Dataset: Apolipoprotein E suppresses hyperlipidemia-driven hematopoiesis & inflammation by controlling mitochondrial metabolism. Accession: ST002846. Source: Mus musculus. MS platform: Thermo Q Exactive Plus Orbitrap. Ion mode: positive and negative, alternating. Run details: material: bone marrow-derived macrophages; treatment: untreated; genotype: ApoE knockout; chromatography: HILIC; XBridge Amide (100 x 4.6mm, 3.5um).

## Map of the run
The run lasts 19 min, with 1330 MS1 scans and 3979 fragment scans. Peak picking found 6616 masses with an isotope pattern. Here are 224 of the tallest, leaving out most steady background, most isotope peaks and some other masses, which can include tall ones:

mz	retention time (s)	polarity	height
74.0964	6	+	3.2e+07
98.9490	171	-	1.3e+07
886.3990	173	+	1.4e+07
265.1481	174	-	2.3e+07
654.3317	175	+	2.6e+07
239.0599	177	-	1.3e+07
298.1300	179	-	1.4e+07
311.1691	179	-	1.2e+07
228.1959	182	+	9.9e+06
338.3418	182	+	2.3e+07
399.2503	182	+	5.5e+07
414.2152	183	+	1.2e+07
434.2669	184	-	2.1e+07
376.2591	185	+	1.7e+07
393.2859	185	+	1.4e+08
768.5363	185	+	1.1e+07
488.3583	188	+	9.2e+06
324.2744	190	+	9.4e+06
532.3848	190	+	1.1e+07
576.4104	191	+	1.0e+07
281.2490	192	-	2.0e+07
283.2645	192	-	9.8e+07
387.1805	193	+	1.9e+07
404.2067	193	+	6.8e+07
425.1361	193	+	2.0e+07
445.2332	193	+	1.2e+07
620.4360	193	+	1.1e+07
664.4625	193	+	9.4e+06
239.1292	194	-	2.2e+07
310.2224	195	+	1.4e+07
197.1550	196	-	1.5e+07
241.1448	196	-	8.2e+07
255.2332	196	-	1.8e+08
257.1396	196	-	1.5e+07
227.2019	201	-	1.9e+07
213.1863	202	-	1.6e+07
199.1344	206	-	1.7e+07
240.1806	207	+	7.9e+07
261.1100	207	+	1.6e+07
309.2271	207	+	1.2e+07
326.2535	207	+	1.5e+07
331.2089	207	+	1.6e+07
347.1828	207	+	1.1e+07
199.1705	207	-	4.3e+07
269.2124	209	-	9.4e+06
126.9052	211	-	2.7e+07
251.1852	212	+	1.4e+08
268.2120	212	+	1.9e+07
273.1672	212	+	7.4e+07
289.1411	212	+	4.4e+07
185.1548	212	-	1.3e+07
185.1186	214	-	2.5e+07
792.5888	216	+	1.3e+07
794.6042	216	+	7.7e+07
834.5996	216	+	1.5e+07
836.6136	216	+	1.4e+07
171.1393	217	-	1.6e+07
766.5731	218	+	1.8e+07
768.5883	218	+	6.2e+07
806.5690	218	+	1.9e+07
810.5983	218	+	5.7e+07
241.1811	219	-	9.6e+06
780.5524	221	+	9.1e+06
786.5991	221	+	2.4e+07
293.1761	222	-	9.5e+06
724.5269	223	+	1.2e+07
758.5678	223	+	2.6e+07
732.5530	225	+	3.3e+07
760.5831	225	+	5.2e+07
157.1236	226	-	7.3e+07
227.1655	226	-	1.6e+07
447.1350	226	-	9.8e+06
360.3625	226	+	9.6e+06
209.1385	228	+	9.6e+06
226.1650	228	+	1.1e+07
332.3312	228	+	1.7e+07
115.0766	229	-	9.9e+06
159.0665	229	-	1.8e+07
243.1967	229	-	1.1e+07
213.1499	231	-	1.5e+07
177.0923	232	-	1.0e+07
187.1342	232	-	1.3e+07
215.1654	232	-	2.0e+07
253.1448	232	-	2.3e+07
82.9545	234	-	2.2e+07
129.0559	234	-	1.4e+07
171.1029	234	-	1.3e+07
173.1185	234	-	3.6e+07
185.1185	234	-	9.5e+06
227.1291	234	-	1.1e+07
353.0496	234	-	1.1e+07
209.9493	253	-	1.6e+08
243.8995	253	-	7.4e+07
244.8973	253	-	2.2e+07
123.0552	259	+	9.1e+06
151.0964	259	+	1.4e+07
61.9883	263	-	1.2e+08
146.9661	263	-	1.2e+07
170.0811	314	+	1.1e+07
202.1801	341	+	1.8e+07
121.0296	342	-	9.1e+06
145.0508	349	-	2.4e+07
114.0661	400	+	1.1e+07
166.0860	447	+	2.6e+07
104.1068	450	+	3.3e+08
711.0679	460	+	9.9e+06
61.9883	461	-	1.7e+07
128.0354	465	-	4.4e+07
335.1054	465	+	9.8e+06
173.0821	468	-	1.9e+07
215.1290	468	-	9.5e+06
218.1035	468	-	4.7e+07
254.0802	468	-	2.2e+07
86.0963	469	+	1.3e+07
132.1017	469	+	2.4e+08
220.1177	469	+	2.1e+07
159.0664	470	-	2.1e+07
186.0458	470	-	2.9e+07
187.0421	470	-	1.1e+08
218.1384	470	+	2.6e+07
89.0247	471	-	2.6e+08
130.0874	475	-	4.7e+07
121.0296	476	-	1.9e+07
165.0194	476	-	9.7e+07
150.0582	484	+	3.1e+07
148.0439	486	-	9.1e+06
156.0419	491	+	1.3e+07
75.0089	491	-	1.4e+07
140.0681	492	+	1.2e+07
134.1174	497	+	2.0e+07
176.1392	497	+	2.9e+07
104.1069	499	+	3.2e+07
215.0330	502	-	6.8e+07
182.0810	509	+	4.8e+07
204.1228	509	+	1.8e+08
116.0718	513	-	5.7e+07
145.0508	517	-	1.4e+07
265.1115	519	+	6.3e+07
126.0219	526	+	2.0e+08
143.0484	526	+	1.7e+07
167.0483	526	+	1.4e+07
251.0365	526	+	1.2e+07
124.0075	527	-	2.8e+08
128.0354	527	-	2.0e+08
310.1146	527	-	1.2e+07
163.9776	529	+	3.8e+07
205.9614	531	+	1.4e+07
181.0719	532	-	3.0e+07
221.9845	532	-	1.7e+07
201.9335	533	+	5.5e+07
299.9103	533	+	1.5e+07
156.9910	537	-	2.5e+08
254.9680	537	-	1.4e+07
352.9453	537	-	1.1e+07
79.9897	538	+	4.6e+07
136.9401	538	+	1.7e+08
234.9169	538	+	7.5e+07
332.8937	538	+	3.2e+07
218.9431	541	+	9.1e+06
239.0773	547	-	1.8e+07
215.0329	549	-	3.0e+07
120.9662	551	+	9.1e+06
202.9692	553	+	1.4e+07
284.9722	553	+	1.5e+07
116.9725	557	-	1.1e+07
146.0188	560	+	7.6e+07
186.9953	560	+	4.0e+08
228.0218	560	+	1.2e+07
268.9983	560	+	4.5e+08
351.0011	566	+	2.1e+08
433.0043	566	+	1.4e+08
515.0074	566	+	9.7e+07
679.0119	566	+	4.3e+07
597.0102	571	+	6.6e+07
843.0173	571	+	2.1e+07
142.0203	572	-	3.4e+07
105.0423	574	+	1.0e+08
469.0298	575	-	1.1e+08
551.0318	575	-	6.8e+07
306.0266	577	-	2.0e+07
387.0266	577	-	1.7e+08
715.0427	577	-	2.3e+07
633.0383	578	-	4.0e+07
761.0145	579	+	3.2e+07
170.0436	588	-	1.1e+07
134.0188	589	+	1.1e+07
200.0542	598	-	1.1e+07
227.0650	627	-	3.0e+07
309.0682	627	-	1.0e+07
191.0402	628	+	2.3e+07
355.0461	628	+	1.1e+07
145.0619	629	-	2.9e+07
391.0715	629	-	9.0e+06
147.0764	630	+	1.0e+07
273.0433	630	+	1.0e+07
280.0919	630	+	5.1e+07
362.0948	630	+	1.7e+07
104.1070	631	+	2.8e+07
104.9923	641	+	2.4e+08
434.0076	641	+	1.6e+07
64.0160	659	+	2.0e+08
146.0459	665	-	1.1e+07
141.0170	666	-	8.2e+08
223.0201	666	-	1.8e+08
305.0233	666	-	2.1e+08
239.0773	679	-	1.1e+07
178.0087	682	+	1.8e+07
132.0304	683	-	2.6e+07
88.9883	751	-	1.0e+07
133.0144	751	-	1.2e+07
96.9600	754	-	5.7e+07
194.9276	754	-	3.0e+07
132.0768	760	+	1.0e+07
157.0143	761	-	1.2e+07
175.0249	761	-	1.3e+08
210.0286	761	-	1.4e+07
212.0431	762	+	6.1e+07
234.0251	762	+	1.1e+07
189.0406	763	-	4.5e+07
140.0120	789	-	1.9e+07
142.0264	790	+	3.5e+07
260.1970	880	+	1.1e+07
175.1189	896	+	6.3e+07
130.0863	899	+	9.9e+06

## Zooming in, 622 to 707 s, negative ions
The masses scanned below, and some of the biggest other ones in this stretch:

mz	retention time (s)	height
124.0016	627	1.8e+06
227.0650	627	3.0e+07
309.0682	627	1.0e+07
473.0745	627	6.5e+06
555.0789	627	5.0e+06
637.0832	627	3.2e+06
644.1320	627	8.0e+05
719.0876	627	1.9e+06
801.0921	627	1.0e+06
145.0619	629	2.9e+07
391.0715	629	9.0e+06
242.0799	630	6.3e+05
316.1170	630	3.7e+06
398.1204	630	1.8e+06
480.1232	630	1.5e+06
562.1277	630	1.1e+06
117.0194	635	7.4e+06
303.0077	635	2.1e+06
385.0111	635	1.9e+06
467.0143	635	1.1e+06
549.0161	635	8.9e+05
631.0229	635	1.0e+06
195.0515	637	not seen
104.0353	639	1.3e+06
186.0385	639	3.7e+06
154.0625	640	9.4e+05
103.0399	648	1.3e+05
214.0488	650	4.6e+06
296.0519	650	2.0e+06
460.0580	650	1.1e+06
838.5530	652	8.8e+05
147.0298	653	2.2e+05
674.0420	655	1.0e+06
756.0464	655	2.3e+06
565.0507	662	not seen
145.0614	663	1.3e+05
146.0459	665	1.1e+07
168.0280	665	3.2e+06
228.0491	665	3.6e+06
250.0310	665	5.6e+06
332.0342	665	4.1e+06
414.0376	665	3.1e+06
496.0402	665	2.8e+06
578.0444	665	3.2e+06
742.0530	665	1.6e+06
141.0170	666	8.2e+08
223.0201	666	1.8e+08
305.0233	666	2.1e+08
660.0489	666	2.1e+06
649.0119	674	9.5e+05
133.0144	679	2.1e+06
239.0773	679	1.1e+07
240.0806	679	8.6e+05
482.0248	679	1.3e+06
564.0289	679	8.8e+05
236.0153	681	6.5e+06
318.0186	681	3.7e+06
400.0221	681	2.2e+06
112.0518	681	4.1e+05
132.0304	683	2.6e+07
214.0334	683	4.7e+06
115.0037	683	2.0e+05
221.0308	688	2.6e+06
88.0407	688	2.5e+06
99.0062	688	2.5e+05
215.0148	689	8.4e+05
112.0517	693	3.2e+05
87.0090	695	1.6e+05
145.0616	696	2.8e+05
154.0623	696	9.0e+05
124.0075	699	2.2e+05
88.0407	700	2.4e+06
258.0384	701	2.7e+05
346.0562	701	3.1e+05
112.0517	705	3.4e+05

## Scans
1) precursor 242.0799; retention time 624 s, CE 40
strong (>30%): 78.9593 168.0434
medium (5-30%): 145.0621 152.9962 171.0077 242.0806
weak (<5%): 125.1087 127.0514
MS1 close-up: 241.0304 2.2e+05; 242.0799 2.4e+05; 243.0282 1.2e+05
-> Ion formula C7H17NO6P-; adduct and structure open. Estimated probability 1.00.
Peak formulas, by exact mass:
  242.0806 C7H17NO6P- precursor
  168.0434 C4H11NO4P-
  152.9962 C3H6O5P-
  78.9593 O3P-

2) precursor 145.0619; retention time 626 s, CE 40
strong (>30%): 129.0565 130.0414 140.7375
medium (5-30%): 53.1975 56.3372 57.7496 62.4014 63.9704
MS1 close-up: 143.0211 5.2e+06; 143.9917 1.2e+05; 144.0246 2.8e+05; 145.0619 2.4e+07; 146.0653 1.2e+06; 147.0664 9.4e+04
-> Ion formula probably C5H9N2O3-. Some main peaks are unassigned, so the spectrum may be mixed.

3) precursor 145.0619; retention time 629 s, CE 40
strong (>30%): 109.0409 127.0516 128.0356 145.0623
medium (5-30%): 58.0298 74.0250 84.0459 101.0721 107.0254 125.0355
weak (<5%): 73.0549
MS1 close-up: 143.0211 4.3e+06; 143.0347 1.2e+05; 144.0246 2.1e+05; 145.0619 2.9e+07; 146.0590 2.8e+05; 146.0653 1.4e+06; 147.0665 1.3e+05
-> [M-H]- of Glutamine (C5H10N2O3); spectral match. OC(=N)CCC(N)C(=O)O Ambiguous: Ala-gly (CC(N)C(=O)NCC(=O)O) fits too.
Peak formulas, by exact mass:
  145.0623 C5H9N2O3- precursor
  128.0356 C5H6NO3-
  127.0516 C5H7N2O2-
  109.0409 C5H5N2O-
  101.0721 C4H9N2O-
  84.0459 C4H6NO-
  74.0250 C2H4NO2-
  58.0298 C2H4NO-

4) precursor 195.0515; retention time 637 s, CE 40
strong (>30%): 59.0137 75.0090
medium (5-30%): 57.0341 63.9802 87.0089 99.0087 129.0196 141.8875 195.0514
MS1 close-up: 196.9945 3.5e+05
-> Formula C6H12O7, ion [M-H]-. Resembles Gluconic acid (O=C(O)C(O)C(O)C(O)C(O)CO) but not peak for peak; possibly an isomer. Compound class: Organic oxygen compounds / Organooxygen compounds.
Peak formulas, by exact mass:
  195.0514 C6H11O7- precursor
  129.0196 C5H5O4-
  99.0087 C4H3O3-
  87.0089 C3H3O3-
  75.0090 C2H3O3-
  59.0137 C2H3O2-
  57.0341 C3H5O-

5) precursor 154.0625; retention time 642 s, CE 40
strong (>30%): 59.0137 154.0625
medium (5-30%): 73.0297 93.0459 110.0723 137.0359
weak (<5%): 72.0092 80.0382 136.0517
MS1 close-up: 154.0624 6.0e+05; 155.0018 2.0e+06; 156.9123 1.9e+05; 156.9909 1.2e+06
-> C6H9N3O2, seen as [M-H]-; assigned to histidine, NC(Cc1c[nH]cn1)C(=O)O. Estimated probability 0.92.
Peak formulas, by exact mass:
  154.0625 C6H8N3O2- precursor
  137.0359 C6H5N2O2-
  110.0723 C5H8N3-
  93.0459 C5H5N2-
  73.0297 C3H5O2-
  59.0137 C2H3O2- acetate or sugar cross-ring ion
Ranked candidates for C6H9N3O2 [M-H]-:
  histidine, NC(Cc1c[nH]cn1)C(=O)O 92%
  something else 8%

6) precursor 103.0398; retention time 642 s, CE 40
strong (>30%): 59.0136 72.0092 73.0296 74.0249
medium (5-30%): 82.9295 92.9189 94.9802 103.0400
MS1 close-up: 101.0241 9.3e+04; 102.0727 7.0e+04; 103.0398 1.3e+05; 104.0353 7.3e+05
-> Ion formula C4H7O3-; adduct and structure open. Some main peaks are unassigned, so the spectrum may be mixed.

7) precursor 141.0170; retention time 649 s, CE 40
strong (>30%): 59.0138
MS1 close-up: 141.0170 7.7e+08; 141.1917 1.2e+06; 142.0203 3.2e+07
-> Ion formula probably C4H6NaO4-. Another ion of the same compound would help confirm this. Estimated probability 0.90.
Peak formulas, by exact mass:
  59.0138 C2H3O2-

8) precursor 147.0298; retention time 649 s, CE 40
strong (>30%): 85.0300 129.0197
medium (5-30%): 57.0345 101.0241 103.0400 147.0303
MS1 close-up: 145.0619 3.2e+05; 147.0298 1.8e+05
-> Level 2: 2-Hydroxyglutaric acid | C5H8O5 | [M-H]- | O=C(O)CCC(O)C(=O)O Ambiguous: 3-Hydroxyglutaric acid (O=C(O)CC(O)CC(=O)O) fits too.
Peak formulas, by exact mass:
  147.0303 C5H7O5- precursor
  129.0197 C5H5O4-
  103.0400 C4H7O3-
  101.0241 C4H5O3-
  85.0300 C4H5O2-
  57.0345 C3H5O-

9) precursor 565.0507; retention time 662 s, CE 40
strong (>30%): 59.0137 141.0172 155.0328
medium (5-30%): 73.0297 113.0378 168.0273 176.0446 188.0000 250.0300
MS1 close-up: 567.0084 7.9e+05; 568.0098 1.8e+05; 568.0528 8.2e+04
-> Small ions: 73.0297 C3H5O2-, 59.0137 C2H3O2-.

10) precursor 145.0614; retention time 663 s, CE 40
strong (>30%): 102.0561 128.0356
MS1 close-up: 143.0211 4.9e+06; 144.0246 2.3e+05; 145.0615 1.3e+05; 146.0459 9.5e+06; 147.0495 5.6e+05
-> [M-H]- of C5H10N2O3, probably Glutamine, NC(=O)CCC(N)C(=O)O. Estimated probability 0.83. Likely class: Carboxylic acids and derivatives.
Peak formulas, by exact mass:
  128.0356 C5H6NO3-
  102.0561 C4H8NO2-
Ranked candidates for C5H10N2O3 [M-H]-:
  Glutamine, NC(=O)CCC(N)C(=O)O 83%
  something else 17%

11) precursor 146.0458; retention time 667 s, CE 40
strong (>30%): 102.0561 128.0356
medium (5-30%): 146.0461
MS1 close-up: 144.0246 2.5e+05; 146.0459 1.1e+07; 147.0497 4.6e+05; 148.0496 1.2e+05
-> Ion formula C5H8NO4-; adduct and structure open. Estimated probability 1.00.
Peak formulas, by exact mass:
  146.0461 C5H8NO4- precursor
  128.0356 C5H6NO3-
  102.0561 C4H8NO2-

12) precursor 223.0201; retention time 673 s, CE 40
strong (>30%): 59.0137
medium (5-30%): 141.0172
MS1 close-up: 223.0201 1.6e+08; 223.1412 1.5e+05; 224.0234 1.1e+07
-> Probably not a sample metabolite as such: salt cluster ion, C6H9O6Na2-. Estimated probability 0.97.

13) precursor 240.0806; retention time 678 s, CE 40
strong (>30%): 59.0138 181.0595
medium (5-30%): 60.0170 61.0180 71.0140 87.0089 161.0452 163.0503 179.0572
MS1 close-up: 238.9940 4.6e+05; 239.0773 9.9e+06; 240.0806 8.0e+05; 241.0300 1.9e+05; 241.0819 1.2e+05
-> Ion formula C8H15O8-; adduct and structure open. What was isolated is the M+1 isotope of that ion. Estimated probability 0.98.

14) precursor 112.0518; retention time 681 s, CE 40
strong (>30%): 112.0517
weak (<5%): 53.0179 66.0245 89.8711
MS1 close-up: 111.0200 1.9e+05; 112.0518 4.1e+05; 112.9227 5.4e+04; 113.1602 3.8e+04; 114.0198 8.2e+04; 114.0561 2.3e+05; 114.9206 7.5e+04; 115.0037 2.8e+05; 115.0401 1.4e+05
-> Ion C4H6N3O-, likely [M-H]- of C4H7N3O; structure open.

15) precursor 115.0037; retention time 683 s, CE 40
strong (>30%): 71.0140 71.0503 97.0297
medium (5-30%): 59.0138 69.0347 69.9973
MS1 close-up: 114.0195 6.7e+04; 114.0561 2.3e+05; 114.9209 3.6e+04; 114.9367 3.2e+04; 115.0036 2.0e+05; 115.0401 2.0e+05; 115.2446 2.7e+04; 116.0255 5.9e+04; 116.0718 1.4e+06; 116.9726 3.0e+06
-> Ion C4H3O4-, likely [M-H]- of C4H4O4; structure open. The spectrum may be mixed.

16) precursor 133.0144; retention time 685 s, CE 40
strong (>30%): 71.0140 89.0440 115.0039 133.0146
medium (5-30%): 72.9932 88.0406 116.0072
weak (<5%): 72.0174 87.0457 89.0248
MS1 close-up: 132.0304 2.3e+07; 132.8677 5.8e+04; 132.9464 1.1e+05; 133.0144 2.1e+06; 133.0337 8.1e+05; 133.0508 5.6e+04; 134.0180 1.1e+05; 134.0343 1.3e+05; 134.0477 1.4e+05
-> Ion formula C4H5O5-; adduct and structure open. Estimated probability 1.00.
Peak formulas, by exact mass:
  133.0146 C4H5O5- precursor
  115.0039 C4H3O4-
  89.0248 C3H5O3-
  72.9932 C2HO3-
  71.0140 C3H3O2-

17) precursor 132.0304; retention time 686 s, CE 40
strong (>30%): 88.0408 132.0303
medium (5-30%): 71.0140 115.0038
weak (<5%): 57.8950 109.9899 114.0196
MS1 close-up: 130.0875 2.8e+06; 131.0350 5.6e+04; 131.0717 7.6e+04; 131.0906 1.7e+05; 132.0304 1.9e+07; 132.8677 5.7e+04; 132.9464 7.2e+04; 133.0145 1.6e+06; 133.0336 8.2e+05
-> C4H7NO4, seen as [M-H]-; assigned to Aspartic acid, NC(CC(=O)O)C(=O)O. Estimated probability 0.97. Likely class: Carboxylic acids and derivatives.
Peak formulas, by exact mass:
  132.0303 C4H6NO4- precursor
  115.0038 C4H3O4-
  88.0408 C3H6NO2-
  71.0140 C3H3O2-
Ranked candidates for C4H7NO4 [M-H]-:
  Aspartic acid, NC(CC(=O)O)C(=O)O 97%
  something else 3%

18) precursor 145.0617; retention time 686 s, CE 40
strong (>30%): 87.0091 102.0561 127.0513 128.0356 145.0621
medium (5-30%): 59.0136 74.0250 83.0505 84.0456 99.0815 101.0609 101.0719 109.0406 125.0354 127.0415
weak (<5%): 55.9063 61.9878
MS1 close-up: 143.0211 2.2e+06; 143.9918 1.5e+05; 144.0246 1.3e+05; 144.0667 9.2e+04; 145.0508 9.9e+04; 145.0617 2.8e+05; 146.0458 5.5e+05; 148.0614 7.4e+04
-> [M-H]- of C5H10N2O3, probably Glutamine, NC(=O)CCC(N)C(=O)O. Estimated probability 0.81.
Peak formulas, by exact mass:
  145.0621 C5H9N2O3- precursor
  128.0356 C5H6NO3-
  127.0513 C5H7N2O2-
  109.0406 C5H5N2O-
  102.0561 C4H8NO2-
  101.0719 C4H9N2O-
  87.0091 C3H3O3-
  84.0456 C4H6NO-
  74.0250 C2H4NO2- glycinate
  59.0136 C2H3O2- acetate or sugar cross-ring ion
Ranked candidates for C5H10N2O3 [M-H]-:
  Glutamine, NC(=O)CCC(N)C(=O)O 81%
  something else 19%

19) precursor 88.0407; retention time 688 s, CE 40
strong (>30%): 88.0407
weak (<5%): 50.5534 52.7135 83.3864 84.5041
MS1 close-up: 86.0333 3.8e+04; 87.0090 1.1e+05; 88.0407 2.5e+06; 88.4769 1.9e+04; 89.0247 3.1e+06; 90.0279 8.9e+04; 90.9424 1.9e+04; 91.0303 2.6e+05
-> Ion formula probably C3H6NO2-. May be an in-source fragment.

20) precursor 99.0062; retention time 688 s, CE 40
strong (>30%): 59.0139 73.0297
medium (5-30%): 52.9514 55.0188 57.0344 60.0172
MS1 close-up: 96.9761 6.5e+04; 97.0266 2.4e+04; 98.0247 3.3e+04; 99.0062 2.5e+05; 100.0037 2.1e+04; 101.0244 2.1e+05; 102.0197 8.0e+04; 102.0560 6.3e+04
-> Small ions: 59.0139 C2H3O2-.

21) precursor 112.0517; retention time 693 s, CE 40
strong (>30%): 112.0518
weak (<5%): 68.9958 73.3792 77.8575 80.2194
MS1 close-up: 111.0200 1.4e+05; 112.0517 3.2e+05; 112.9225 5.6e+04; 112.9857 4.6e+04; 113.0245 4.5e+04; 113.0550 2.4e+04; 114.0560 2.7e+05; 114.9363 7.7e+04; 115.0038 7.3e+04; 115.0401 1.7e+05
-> Ion formula probably C4H6N3O-. This scan alone may not settle the call.

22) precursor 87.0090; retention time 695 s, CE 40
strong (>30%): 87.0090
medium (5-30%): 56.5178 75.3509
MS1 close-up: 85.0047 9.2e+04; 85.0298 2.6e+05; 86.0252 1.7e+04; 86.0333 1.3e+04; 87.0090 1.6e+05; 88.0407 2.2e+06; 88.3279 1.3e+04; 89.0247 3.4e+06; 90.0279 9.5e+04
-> Ion formula probably C3H3O3-. This scan alone may not settle the call.

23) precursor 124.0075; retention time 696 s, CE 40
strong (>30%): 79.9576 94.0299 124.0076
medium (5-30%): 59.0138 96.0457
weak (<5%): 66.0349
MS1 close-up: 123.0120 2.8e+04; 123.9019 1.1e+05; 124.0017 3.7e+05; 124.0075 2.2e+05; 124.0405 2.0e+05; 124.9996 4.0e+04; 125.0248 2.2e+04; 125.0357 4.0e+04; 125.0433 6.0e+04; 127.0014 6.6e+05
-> Ion formula C2H6NO3S-; adduct and structure open. The spectrum may be mixed.

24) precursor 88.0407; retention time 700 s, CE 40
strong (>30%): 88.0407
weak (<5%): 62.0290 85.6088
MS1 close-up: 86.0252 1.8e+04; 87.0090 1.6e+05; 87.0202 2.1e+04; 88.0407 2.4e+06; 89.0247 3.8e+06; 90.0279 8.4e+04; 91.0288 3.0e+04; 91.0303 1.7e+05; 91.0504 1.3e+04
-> Ion formula probably C3H6NO2-. May be an in-source fragment.

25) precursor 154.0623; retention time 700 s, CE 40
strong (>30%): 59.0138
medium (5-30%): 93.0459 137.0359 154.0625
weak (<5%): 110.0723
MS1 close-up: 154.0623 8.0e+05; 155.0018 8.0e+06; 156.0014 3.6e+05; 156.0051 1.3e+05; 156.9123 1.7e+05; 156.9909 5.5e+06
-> C6H9N3O2, seen as [M-H]-; assigned to histidine, NC(Cc1c[nH]cn1)C(=O)O. Estimated probability 0.95. Likely class: Carboxylic acids and derivatives.
Peak formulas, by exact mass:
  154.0625 C6H8N3O2- precursor
  137.0359 C6H5N2O2-
  93.0459 C5H5N2-
  59.0138 C2H3O2- acetate or sugar cross-ring ion
Ranked candidates for C6H9N3O2 [M-H]-:
  histidine, NC(Cc1c[nH]cn1)C(=O)O 95%
  something else 5%

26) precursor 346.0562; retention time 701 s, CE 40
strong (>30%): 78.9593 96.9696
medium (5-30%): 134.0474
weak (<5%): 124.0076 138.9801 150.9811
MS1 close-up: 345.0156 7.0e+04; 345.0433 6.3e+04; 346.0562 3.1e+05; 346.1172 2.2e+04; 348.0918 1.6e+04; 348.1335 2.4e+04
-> Putatively adenosine 5'-monophosphate (C10H14N5O7P, [M-H]-): n1cn(C2OC(COP(=O)(O)O)C(O)C2O)c2ncnc(N)c12 Alternative with the same formula: 2'-Deoxyguanosine 5'-monophosphate (Nc1nc(=O)c2ncn(C3CC(O)C(COP(=O)(O)O)O3)c2[nH]1).
Peak formulas, by exact mass:
  138.9801 C2H4O5P-
  134.0474 C5H4N5-
  96.9696 H2O4P-
  78.9593 O3P-

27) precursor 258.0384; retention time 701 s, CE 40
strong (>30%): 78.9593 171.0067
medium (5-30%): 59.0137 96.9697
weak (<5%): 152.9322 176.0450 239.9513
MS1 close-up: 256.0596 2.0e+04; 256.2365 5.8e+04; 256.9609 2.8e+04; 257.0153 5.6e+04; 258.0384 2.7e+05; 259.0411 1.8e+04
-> [M-H]- of C6H14NO8P; best candidate, uncertain: glycero-3-phosphoserine, NC(COP(=O)(O)OCC(O)CO)C(=O)O. Estimated probability 0.64. Likely class: Glycerophospholipids.
Peak formulas, by exact mass:
  171.0067 C3H8O6P-
  96.9697 H2O4P-
  78.9593 O3P-
  59.0137 C2H3O2-
Ranked candidates for C6H14NO8P [M-H]-:
  glycero-3-phosphoserine, NC(COP(=O)(O)OCC(O)CO)C(=O)O 64%
  NC(COP(=O)(O)OC(CO)CO)C(=O)O 5%
  something else 31%

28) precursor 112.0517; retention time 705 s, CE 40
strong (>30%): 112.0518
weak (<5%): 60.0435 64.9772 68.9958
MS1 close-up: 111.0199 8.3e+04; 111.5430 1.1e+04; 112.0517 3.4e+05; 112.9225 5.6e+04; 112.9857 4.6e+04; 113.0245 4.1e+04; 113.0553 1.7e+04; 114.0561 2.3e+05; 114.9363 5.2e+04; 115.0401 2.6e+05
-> Ion formula C4H6N3O-; adduct and structure open.

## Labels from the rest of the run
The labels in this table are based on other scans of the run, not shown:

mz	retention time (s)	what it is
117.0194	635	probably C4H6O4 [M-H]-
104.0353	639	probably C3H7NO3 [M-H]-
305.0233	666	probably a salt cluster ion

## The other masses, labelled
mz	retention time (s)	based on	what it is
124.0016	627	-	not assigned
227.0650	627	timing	probably [M-H+CH3COONa]- of the molecule that gives 145.0619 (putatively Glutamine or an isomer)
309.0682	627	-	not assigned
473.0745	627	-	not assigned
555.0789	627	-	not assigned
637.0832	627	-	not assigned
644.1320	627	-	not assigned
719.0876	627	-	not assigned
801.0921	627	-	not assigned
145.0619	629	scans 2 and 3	putatively Glutamine or an isomer, C5H10N2O3 [M-H]-
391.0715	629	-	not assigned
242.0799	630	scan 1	C7H17NO6P-
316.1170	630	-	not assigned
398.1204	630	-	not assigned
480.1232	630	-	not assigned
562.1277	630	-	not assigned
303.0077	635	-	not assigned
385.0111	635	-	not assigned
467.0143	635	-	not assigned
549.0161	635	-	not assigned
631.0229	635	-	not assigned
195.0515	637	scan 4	tentatively Gluconic acid or an isomer, C6H12O7 [M-H]- (not in the survey scan, so doubtful)
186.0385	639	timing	probably [M-H+CH3COONa]- of the molecule that gives 104.0353 (C3H7NO3)
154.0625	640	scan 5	histidine, C6H9N3O2 [M-H]-
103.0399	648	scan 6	probably C4H7O3- (the spectrum may be mixed)
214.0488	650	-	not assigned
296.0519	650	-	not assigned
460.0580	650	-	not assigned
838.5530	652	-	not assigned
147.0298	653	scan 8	putatively 2-Hydroxyglutaric acid or an isomer, C5H8O5 [M-H]-
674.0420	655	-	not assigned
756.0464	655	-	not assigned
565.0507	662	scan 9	not assigned
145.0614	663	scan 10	likely Glutamine, C5H10N2O3 [M-H]-
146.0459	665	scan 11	C5H8NO4-, which with 168.0280 and 228.0491 fits [M-H]- of C5H9NO4
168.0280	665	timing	probably [M+Na-2H]- of the molecule that gives 146.0459 (C5H9NO4)
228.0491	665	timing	probably [M-H+CH3COONa]- of the molecule that gives 146.0459 (C5H9NO4)
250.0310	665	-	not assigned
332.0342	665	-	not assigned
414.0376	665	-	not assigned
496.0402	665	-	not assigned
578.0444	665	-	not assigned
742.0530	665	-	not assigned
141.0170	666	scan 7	tentatively C4H6NaO4-
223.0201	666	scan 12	probably a salt cluster ion
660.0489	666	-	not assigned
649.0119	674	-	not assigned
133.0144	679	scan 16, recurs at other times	C4H5O5- (perhaps background, or a peak's tail)
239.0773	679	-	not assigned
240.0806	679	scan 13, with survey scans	probably an isotope peak of 239.0773
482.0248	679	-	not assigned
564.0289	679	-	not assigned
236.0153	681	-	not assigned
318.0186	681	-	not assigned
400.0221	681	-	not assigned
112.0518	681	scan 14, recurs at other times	probably C4H7N3O [M-H]- (perhaps background, or a peak's tail)
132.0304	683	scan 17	Aspartic acid, C4H7NO4 [M-H]-
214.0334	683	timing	probably [M-H+CH3COONa]- of the molecule that gives 132.0304 (Aspartic acid)
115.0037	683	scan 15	probably C4H4O4 [M-H]- (the spectrum may be mixed)
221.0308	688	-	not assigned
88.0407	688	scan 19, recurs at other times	tentatively C3H6NO2- (perhaps background, or a peak's tail)
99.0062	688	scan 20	not assigned
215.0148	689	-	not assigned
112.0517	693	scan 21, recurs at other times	tentatively C4H6N3O- (perhaps background, or a peak's tail)
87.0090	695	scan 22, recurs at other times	tentatively C3H3O3- (perhaps background, or a peak's tail)
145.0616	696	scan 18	likely Glutamine, C5H10N2O3 [M-H]-
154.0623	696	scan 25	histidine, C6H9N3O2 [M-H]-
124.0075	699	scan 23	probably C2H6NO3S- (the spectrum may be mixed)
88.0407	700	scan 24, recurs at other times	tentatively C3H6NO2- (perhaps background, or a peak's tail)
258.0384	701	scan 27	tentatively glycero-3-phosphoserine, C6H14NO8P [M-H]-
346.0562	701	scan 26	putatively adenosine 5'-monophosphate or an isomer, C10H14N5O7P [M-H]-
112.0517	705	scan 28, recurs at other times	probably C4H6N3O- (perhaps background, or a peak's tail)

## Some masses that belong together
- At 629 s, 2 masses probably come from one molecule, putatively Glutamine or an isomer (C5H10N2O3): 145.0619 [M-H]- and 227.0650 [M-H+CH3COONa]-.
- At 639 s, 2 masses probably come from one molecule, C3H7NO3: 104.0353 [M-H]- and 186.0385 [M-H+CH3COONa]-.
- At 665 s, 3 masses probably come from one molecule, C5H9NO4: 146.0459 [M-H]-, 168.0280 [M+Na-2H]- and 228.0491 [M-H+CH3COONa]-.
- At 683 s, 2 masses probably come from one molecule, Aspartic acid (C4H7NO4): 132.0304 [M-H]- and 214.0334 [M-H+CH3COONa]-.